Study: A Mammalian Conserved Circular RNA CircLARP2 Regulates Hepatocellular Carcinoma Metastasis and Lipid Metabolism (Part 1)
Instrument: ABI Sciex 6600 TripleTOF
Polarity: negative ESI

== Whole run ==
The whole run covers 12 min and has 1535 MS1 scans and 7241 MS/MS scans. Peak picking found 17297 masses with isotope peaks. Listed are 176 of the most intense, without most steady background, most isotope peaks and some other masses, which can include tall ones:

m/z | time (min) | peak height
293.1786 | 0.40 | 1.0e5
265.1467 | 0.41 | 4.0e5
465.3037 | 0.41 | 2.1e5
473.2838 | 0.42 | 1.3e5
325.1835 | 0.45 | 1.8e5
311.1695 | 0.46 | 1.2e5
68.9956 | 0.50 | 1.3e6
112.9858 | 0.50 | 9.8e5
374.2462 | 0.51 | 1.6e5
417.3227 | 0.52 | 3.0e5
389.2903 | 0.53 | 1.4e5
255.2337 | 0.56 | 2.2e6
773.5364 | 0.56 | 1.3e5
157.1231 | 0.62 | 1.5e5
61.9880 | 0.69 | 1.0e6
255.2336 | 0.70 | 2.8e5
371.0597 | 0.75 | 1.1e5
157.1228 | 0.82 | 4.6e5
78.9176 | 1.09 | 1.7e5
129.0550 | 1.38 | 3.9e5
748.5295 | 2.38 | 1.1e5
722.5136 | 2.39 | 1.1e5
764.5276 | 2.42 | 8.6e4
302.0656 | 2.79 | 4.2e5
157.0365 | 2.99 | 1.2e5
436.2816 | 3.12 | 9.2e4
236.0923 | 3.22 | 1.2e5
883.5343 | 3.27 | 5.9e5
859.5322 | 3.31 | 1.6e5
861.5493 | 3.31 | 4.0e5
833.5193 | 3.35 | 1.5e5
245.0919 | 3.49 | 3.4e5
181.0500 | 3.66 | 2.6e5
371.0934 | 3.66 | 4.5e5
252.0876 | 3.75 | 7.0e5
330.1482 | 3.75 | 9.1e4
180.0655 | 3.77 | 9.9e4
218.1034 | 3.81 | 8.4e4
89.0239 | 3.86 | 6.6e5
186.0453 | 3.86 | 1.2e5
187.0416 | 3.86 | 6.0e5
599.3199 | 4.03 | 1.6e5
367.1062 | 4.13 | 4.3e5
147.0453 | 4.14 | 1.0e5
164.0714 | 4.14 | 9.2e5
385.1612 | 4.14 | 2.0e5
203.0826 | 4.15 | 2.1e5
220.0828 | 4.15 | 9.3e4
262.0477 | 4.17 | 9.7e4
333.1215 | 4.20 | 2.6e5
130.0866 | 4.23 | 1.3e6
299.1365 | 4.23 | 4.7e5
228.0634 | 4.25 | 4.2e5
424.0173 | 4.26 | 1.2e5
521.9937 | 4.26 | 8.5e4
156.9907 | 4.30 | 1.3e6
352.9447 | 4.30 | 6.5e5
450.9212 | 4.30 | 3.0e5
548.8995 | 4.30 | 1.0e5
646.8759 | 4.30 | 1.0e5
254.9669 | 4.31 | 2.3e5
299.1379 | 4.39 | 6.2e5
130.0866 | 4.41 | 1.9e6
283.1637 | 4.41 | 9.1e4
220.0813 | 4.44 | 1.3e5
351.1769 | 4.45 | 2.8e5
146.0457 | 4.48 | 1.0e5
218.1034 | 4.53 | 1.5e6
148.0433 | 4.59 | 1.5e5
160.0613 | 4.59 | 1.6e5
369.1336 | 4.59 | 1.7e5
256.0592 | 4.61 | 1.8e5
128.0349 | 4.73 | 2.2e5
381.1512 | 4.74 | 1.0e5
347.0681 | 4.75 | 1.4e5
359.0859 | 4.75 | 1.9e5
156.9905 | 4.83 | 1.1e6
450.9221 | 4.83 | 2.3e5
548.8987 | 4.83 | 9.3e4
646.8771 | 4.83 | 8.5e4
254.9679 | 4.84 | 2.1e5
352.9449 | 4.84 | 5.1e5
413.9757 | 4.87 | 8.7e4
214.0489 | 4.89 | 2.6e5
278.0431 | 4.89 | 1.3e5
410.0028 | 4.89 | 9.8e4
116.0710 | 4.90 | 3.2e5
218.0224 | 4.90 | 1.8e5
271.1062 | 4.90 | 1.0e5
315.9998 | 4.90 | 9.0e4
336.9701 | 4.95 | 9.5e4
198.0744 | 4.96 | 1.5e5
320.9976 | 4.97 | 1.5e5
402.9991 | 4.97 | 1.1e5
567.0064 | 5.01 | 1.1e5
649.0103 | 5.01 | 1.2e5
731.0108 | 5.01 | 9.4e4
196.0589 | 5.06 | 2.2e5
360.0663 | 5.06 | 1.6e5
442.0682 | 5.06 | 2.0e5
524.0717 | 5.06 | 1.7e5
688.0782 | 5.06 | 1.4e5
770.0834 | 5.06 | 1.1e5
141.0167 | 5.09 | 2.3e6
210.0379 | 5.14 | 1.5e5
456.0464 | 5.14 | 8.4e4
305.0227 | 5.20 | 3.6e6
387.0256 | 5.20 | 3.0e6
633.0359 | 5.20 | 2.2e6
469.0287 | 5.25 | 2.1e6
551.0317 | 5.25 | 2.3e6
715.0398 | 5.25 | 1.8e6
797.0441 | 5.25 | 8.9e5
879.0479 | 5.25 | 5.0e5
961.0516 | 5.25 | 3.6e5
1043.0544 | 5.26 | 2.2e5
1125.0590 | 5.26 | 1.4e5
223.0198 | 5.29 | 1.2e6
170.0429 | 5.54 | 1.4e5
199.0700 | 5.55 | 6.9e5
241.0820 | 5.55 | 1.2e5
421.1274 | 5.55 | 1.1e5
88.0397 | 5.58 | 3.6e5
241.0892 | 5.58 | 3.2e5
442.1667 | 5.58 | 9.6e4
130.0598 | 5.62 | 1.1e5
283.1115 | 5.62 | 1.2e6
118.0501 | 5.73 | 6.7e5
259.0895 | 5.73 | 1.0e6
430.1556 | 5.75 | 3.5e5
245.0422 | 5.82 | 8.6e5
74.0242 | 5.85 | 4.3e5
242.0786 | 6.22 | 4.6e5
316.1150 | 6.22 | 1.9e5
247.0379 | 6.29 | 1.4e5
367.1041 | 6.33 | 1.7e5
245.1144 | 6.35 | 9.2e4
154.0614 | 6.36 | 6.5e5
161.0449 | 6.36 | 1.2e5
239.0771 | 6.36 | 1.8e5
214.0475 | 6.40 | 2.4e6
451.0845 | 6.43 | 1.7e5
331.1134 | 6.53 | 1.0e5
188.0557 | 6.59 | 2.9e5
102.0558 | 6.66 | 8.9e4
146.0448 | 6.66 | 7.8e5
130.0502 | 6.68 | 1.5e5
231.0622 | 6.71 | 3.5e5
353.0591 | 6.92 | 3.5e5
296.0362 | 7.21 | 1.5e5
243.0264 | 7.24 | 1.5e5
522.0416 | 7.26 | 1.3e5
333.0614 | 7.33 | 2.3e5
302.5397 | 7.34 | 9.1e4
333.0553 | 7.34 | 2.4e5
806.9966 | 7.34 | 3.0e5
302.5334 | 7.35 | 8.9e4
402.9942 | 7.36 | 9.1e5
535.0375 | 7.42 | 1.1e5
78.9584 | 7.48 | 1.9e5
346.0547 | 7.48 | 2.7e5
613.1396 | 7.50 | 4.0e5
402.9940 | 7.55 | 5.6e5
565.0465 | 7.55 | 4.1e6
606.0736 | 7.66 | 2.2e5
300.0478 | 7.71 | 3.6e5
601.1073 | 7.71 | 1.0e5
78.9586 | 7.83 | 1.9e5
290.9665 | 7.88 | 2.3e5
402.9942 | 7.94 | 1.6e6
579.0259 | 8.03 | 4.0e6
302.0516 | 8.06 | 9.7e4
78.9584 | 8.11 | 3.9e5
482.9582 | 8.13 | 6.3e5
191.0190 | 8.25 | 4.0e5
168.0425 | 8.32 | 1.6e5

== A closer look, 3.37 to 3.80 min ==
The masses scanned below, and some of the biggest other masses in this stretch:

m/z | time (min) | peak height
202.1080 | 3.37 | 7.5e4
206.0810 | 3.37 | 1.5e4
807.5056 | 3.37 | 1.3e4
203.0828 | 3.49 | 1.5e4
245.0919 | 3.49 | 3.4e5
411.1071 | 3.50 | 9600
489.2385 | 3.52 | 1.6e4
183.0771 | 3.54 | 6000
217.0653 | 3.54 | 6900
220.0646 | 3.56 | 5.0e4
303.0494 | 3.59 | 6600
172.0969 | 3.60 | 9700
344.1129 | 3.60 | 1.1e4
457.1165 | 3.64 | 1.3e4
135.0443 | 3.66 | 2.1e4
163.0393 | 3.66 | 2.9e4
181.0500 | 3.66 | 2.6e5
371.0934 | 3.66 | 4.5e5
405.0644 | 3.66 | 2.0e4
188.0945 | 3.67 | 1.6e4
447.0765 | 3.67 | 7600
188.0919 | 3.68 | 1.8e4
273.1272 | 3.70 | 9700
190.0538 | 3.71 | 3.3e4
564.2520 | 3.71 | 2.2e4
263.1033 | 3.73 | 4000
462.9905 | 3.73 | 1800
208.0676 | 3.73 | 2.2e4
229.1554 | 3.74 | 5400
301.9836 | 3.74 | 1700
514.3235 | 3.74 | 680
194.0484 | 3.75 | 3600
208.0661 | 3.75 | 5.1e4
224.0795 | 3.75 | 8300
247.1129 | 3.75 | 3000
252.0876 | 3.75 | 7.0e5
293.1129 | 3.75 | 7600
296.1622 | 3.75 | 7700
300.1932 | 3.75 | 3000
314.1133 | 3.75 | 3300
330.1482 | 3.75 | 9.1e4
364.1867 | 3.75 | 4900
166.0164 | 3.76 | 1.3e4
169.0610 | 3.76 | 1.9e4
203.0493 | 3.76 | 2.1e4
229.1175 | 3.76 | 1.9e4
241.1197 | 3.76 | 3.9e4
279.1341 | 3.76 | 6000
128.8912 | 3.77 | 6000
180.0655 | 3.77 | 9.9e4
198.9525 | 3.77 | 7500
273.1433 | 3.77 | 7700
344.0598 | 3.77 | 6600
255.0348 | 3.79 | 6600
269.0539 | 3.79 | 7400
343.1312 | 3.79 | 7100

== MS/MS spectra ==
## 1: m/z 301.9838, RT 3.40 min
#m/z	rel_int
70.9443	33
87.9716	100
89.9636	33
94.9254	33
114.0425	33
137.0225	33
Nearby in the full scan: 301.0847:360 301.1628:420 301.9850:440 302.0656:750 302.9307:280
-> Reads as inorganic or metal-containing ion. Estimated probability 0.65. The spectrum may be mixed.

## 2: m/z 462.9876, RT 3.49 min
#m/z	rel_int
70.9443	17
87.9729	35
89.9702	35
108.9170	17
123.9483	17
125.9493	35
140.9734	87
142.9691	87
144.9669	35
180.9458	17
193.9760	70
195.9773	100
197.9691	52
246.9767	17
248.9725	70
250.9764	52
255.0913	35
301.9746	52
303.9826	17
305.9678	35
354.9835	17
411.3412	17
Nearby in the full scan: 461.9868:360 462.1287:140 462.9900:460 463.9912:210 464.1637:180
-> Reads as inorganic or metal-containing ion. Estimated probability 0.80. The spectrum may be mixed.

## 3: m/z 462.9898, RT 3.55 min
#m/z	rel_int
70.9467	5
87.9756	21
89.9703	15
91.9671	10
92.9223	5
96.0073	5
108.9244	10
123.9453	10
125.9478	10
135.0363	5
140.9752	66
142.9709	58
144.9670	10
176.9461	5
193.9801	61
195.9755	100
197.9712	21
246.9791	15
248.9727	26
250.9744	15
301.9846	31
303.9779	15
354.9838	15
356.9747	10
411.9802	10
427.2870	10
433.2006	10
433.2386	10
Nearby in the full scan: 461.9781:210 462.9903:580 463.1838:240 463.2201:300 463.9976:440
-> Reads as inorganic or metal-containing ion. Estimated probability 0.80. The spectrum may be mixed.

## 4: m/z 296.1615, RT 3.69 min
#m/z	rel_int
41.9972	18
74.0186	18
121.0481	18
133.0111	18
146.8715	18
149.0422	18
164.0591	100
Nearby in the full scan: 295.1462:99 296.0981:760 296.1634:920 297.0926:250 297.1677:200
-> Candidate ion formulas, none certain: C14H22N3O4- 0.13. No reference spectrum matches.

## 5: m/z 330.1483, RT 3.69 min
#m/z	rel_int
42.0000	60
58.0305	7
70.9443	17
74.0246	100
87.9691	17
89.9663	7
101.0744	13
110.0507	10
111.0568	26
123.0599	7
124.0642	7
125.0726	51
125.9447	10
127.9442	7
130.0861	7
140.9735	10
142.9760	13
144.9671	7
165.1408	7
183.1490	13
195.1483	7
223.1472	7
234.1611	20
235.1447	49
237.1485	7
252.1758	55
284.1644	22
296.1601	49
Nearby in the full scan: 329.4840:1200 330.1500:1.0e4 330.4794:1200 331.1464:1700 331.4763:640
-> Ion C14H24N3O4S-, likely [M-H]- of C14H25N3O4S; structure open. Estimated probability 0.76.
Peak formulas, by exact mass:
- 296.1601 = C14H22N3O4- (loss of H2S)
- 235.1447 = C13H19N2O2- (loss of CH5NO2S)
- 234.1611 = C13H20N3O- (loss of CH4O3S)
- 183.1490 = C10H19N2O-
- 165.1408 = C10H17N2-
- 130.0861 = C6H12NO2-
- 125.0726 = C6H9N2O-
- 123.0599 = C3H11N2OS-
- 111.0568 = C5H7N2O-
- 89.9663 = CNO2S-
- 74.0246 = C2H4NO2-
- 58.0305 = C2H4NO-

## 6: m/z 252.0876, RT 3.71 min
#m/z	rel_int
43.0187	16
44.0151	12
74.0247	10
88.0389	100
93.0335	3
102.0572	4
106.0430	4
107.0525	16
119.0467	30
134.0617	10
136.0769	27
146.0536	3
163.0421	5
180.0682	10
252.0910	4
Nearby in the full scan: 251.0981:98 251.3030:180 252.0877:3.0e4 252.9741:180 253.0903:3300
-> By mass alone: 74.0247 C2H4NO2-, 43.0187 C2H3O-. Formula: undetermined. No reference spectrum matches.

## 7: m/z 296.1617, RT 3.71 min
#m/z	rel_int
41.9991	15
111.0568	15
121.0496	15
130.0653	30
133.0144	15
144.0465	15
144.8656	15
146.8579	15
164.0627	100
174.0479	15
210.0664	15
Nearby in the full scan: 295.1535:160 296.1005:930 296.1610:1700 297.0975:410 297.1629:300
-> Appears at about the same time as scan 5, which has this ion among its fragments, so it may be a piece broken off in the ion source. Going by this scan only: Candidate ion formulas, none certain: C14H22N3O4- 0.65. Top candidate: [M-H]- of C14H23N3O4. Under C14H22N3O4-: assigned product ions: 144.0465 C9H6NO-, 130.0653 C9H8N-, 121.0496 C4H9O4-, 111.0568 C5H7N2O-, 41.9991 CNO-. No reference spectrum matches.

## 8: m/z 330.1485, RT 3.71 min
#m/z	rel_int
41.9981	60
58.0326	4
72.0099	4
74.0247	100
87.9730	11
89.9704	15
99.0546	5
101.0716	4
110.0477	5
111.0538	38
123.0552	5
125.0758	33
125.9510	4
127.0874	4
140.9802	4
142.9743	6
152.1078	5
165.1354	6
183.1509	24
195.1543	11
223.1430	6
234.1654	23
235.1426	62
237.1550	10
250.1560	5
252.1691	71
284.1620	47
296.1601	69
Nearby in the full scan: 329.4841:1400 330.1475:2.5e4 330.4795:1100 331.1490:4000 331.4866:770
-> Ion C14H24N3O4S-, likely [M-H]- of C14H25N3O4S; structure open. Estimated probability 0.76.
Peak formulas, by exact mass:
- 296.1601 = C14H22N3O4- (loss of H2S)
- 284.1620 = C13H22N3O4- (loss of CH2S)
- 250.1560 = C13H20N3O2- (loss of CH4O2S)
- 183.1509 = C10H19N2O-
- 152.1078 = C9H14NO-
- 123.0552 = C6H7N2O-
- 74.0247 = C2H4NO2-
- 41.9981 = CNO-

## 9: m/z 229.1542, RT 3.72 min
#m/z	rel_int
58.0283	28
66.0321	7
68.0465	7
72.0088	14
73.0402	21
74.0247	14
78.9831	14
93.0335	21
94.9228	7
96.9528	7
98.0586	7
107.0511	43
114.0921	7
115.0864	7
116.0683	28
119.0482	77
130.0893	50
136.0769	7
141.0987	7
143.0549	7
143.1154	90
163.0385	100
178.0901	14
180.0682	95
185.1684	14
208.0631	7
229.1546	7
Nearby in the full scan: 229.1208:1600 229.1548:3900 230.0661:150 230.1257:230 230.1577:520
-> By mass alone: 115.0864 C5H11N2O-, 74.0247 C2H4NO2-, 73.0402 C2H5N2O-, 72.0088 C2H2NO2-. Formula: undetermined. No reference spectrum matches.

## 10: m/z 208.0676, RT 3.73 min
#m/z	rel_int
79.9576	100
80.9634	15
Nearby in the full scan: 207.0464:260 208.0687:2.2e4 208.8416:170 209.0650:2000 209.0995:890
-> Tentatively 3[N-Morpholino]propane sulfonic acid, O=S(=O)(O)CCCN1CCOCC1 or a related isomer (C7H15NO4S, [M-H]-). Estimated probability 0.67.
Possible structures for C7H15NO4S [M-H]- (probability):
- 3[N-Morpholino]propane sulfonic acid, O=S(=O)(O)CCCN1CCOCC1 34%
- something else 66%

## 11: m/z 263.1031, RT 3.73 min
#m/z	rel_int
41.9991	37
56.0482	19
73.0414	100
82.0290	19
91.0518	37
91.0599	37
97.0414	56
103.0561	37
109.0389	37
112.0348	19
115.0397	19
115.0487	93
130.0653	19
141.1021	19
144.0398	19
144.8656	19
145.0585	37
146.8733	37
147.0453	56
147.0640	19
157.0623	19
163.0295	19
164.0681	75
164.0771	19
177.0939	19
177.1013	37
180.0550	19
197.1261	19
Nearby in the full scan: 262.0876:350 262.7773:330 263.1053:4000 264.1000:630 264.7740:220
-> Best ion formula, uncertain: C11H16N2NaO4-. This ion alone may not settle the call. Estimated probability 0.71.
Peak formulas, by exact mass:
- 177.1013 = C8H14N2NaO- (loss of C3H2O3)
- 164.0681 = C7H11NNaO2- (loss of C4H5NO2)
- 147.0453 = C9H7O2-
- 145.0585 = C3H10N2NaO3-
- 141.1021 = C7H13N2O-
- 130.0653 = C9H8N-
- 115.0487 = C2H8N2NaO2-
- 115.0397 = C5H7O3-
- 109.0389 = C3H6N2NaO-
- 103.0561 = C8H7-
- 97.0414 = C4H5N2O-
- 82.0290 = C4H4NO-
- 73.0414 = C2H5N2O-
- 41.9991 = CNO-

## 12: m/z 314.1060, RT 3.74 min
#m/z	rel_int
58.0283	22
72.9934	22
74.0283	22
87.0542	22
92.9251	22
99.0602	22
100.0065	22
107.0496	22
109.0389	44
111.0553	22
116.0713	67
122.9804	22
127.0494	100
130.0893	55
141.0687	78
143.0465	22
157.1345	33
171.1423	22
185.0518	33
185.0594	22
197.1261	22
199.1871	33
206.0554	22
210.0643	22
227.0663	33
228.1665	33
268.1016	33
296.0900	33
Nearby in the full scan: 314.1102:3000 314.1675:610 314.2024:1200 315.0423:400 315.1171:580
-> Best ion formula, uncertain: C17H16NO5-. This scan alone may not settle the call. Much of the strong signal is not assigned to this ion.

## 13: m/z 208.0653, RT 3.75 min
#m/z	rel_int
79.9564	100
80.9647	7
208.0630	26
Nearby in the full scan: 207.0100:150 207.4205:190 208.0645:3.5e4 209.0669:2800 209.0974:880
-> The ion is C7H14NO4S-. Estimated probability 1.00.
Peak formulas, by exact mass:
- 208.0630 = C7H14NO4S- (precursor)
- 80.9647 = HO3S-

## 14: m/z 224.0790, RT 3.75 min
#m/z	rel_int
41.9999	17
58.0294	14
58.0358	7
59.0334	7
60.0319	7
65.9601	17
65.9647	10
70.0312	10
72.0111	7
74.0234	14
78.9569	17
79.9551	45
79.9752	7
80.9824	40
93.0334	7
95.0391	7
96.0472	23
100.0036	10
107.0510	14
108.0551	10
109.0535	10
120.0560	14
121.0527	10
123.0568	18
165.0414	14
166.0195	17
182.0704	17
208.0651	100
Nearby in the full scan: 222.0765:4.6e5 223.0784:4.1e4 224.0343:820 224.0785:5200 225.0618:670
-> By mass alone: 74.0234 C2H4NO2-, 58.0294 C2H4NO-. Formula: undetermined. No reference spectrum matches.

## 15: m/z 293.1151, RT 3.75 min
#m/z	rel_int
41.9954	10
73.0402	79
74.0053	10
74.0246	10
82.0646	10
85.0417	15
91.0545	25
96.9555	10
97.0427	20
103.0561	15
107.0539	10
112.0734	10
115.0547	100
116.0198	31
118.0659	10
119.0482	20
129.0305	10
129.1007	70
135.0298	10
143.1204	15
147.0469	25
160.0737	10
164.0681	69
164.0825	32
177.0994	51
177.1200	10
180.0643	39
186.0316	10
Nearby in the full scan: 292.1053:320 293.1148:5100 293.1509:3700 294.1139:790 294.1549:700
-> Best ion formula, uncertain: C14H17N2O5-. Estimated probability 0.51.
Possible structures for C14H18N2O5 [M-H]- (probability):
- CC(=O)NC(CO)C(=O)NC(Cc1ccccc1)C(=O)O 31%
- something else 69%
Peak formulas, by exact mass:
- 135.0298 = C4H7O5-
- 129.0305 = C4H5N2O3-
- 118.0659 = C8H8N-
- 115.0547 = C9H7-
- 103.0561 = C8H7-
- 91.0545 = C7H7-
- 85.0417 = C3H5N2O-
- 74.0246 = C2H4NO2-
- 73.0402 = C2H5N2O-

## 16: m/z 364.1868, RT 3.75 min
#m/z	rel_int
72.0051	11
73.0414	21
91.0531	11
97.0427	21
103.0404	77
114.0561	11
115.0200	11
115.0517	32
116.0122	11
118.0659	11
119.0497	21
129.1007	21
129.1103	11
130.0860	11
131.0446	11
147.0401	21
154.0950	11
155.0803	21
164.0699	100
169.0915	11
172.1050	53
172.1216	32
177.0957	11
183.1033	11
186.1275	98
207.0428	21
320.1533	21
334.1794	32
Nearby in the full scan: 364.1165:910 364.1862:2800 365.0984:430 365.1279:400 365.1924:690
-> Best ion formula, uncertain: C18H26N3O5-. Estimated probability 0.59.
Possible structures for C18H27N3O5 [M-H]- (probability):
- Leu-Ser-Phe, CC(C)CC(N)C(=O)NC(CO)C(=O)NC(Cc1ccccc1)C(=O)O 14%
- Ser-Leu-Phe, CC(C)CC(NC(=O)C(N)CO)C(=O)NC(Cc1ccccc1)C(=O)O 9%
- Ser-Ile-Phe, CCC(C)C(NC(=O)C(N)CO)C(=O)NC(Cc1ccccc1)C(=O)O 8%
- Ile-Ser-Phe, CCC(C)C(N)C(=O)NC(CO)C(=O)NC(Cc1ccccc1)C(=O)O 8%
- Val-Thr-Phe, CC(C)C(N)C(=O)NC(C(=O)NC(Cc1ccccc1)C(=O)O)C(C)O 4%
- something else 57%
Peak formulas, by exact mass:
- 334.1794 = C17H24N3O4- (loss of CH2O)
- 186.1275 = C13H16N-
- 183.1033 = C10H15O3-
- 147.0401 = C4H7N2O4-
- 130.0860 = C6H12NO2-
- 119.0497 = C8H7O-
- 118.0659 = C8H8N-
- 115.0517 = C4H7N2O2-
- 114.0561 = C5H8NO2-
- 103.0404 = C4H7O3-
- 73.0414 = C2H5N2O-

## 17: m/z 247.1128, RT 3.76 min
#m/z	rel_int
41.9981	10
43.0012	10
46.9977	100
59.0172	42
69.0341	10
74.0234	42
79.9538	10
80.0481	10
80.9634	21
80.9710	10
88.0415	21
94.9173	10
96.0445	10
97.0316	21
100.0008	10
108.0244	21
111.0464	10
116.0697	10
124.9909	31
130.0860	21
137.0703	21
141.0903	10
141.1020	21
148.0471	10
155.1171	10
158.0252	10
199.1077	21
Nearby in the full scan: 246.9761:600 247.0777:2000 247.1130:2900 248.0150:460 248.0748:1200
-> By mass alone: 88.0415 C3H6NO2-, 74.0234 C2H4NO2-. Formula: undetermined. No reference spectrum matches.

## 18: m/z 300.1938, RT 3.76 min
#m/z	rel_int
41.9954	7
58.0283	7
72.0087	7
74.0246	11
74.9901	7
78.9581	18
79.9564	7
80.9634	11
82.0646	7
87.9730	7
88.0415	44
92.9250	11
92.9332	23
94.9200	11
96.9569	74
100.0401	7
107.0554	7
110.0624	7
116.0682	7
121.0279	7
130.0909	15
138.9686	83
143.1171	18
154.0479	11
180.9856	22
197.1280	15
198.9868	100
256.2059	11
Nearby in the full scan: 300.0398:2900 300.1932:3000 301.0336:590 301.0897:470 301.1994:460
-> By mass alone: 100.0401 C4H6NO2-, 88.0415 C3H6NO2-, 74.0246 C2H4NO2-, 72.0087 C2H2NO2-. Formula: undetermined. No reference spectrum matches. The spectrum may be mixed.

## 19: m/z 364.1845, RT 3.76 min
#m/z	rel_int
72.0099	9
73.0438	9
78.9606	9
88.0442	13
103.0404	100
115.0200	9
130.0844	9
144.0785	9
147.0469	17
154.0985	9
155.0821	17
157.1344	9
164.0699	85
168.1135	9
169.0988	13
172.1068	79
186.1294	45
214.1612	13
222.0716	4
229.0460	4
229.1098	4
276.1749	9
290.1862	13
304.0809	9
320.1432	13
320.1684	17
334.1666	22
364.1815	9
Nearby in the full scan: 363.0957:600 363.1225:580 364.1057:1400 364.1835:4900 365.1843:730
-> By mass alone: 103.0404 C4H7O3-, 72.0099 C2H2NO2-. Formula: undetermined. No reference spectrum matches.

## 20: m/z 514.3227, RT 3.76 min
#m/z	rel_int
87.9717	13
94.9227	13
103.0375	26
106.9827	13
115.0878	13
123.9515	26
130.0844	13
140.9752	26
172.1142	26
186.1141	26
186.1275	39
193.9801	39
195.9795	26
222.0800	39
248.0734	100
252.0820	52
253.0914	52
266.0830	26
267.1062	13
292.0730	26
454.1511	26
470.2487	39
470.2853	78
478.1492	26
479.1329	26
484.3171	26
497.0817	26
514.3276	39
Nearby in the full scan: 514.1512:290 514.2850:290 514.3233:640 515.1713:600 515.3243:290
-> By mass alone: 115.0878 C5H11N2O-. Formula: undetermined. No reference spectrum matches. The spectrum may be mixed.

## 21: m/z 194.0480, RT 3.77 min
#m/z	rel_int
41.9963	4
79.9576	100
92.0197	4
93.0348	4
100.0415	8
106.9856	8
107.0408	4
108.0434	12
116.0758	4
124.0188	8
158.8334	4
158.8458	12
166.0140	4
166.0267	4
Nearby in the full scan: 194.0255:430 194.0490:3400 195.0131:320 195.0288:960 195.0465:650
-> Likely MES, O=S(=O)(O)CCN1CCOCC1 (C6H13NO4S, [M-H]-). Estimated probability 0.75.
Possible structures for C6H13NO4S [M-H]- (probability):
- MES, O=S(=O)(O)CCN1CCOCC1 75%
- something else 25%
Peak formulas, by exact mass:
- 100.0415 = C4H6NO2- (loss of C2H6O2S)

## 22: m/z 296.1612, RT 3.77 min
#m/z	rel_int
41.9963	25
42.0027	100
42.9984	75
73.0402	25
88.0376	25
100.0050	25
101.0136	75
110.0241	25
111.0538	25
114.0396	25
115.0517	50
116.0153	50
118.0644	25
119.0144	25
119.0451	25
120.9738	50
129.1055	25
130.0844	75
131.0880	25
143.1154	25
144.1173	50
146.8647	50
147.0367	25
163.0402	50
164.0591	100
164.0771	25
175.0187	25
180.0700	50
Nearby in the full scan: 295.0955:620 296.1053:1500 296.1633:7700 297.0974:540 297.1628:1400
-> Appears at about the same time as scan 5, whose fragments include this mass, so it may be a piece broken off in the ion source. From this scan alone: By mass alone: 100.0050 C3H2NO3-, 73.0402 C2H5N2O-. Formula: undetermined. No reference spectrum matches.

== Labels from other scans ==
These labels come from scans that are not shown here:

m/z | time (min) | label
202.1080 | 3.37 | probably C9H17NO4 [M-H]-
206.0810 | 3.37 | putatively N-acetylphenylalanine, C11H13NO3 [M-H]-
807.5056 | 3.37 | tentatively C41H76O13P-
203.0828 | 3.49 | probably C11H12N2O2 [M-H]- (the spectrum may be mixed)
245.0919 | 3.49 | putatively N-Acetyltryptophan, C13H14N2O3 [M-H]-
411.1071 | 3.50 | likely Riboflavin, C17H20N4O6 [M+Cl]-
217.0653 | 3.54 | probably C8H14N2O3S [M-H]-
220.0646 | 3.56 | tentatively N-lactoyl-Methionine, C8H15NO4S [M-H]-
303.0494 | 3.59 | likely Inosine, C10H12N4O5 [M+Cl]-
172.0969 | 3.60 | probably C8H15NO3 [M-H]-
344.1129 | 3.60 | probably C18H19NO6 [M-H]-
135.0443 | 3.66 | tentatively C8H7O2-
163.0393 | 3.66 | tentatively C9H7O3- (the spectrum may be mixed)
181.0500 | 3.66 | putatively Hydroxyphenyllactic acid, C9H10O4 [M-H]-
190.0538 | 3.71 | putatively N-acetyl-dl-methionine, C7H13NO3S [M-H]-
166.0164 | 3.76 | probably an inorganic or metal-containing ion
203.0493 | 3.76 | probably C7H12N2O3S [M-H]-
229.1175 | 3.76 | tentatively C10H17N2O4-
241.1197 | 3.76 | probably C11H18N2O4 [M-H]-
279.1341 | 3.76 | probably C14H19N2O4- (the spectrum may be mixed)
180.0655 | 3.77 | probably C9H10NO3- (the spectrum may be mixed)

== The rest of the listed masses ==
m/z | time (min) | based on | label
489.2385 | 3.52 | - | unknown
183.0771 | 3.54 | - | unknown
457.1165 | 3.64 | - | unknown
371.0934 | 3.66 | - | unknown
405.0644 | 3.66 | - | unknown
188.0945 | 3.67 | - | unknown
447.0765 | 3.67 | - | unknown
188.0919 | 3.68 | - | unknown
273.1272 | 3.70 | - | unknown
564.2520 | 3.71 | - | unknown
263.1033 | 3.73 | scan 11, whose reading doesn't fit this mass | unknown
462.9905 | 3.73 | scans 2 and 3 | probably an inorganic or metal-containing ion
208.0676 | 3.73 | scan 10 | tentatively 3[N-Morpholino]propane sulfonic acid or an isomer, C7H15NO4S [M-H]-, usually a lab contaminant
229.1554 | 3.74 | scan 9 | unknown
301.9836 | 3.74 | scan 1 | probably an inorganic or metal-containing ion
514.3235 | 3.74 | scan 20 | unknown
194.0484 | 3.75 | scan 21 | likely MES, C6H13NO4S [M-H]-, usually a lab contaminant
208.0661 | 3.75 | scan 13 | C7H14NO4S-
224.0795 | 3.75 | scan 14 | unknown
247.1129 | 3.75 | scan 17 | unknown
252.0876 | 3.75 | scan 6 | unknown
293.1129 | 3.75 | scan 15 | tentatively C14H17N2O5-
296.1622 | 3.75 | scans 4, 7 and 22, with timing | probably an in-source fragment of the molecule that gives 330.1482 (C14H25N3O4S)
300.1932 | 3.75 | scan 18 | unknown
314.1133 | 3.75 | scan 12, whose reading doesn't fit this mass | unknown
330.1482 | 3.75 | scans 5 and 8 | probably C14H25N3O4S [M-H]-
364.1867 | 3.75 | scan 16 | tentatively C18H26N3O5-
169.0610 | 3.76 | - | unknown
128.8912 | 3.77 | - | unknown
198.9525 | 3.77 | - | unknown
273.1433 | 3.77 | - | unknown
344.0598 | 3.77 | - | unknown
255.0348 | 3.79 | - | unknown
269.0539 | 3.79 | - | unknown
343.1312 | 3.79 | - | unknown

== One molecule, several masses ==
- At 3.75 min, 2 masses probably come from one molecule, C14H25N3O4S: 330.1482 [M-H]- and 296.1622 fragment.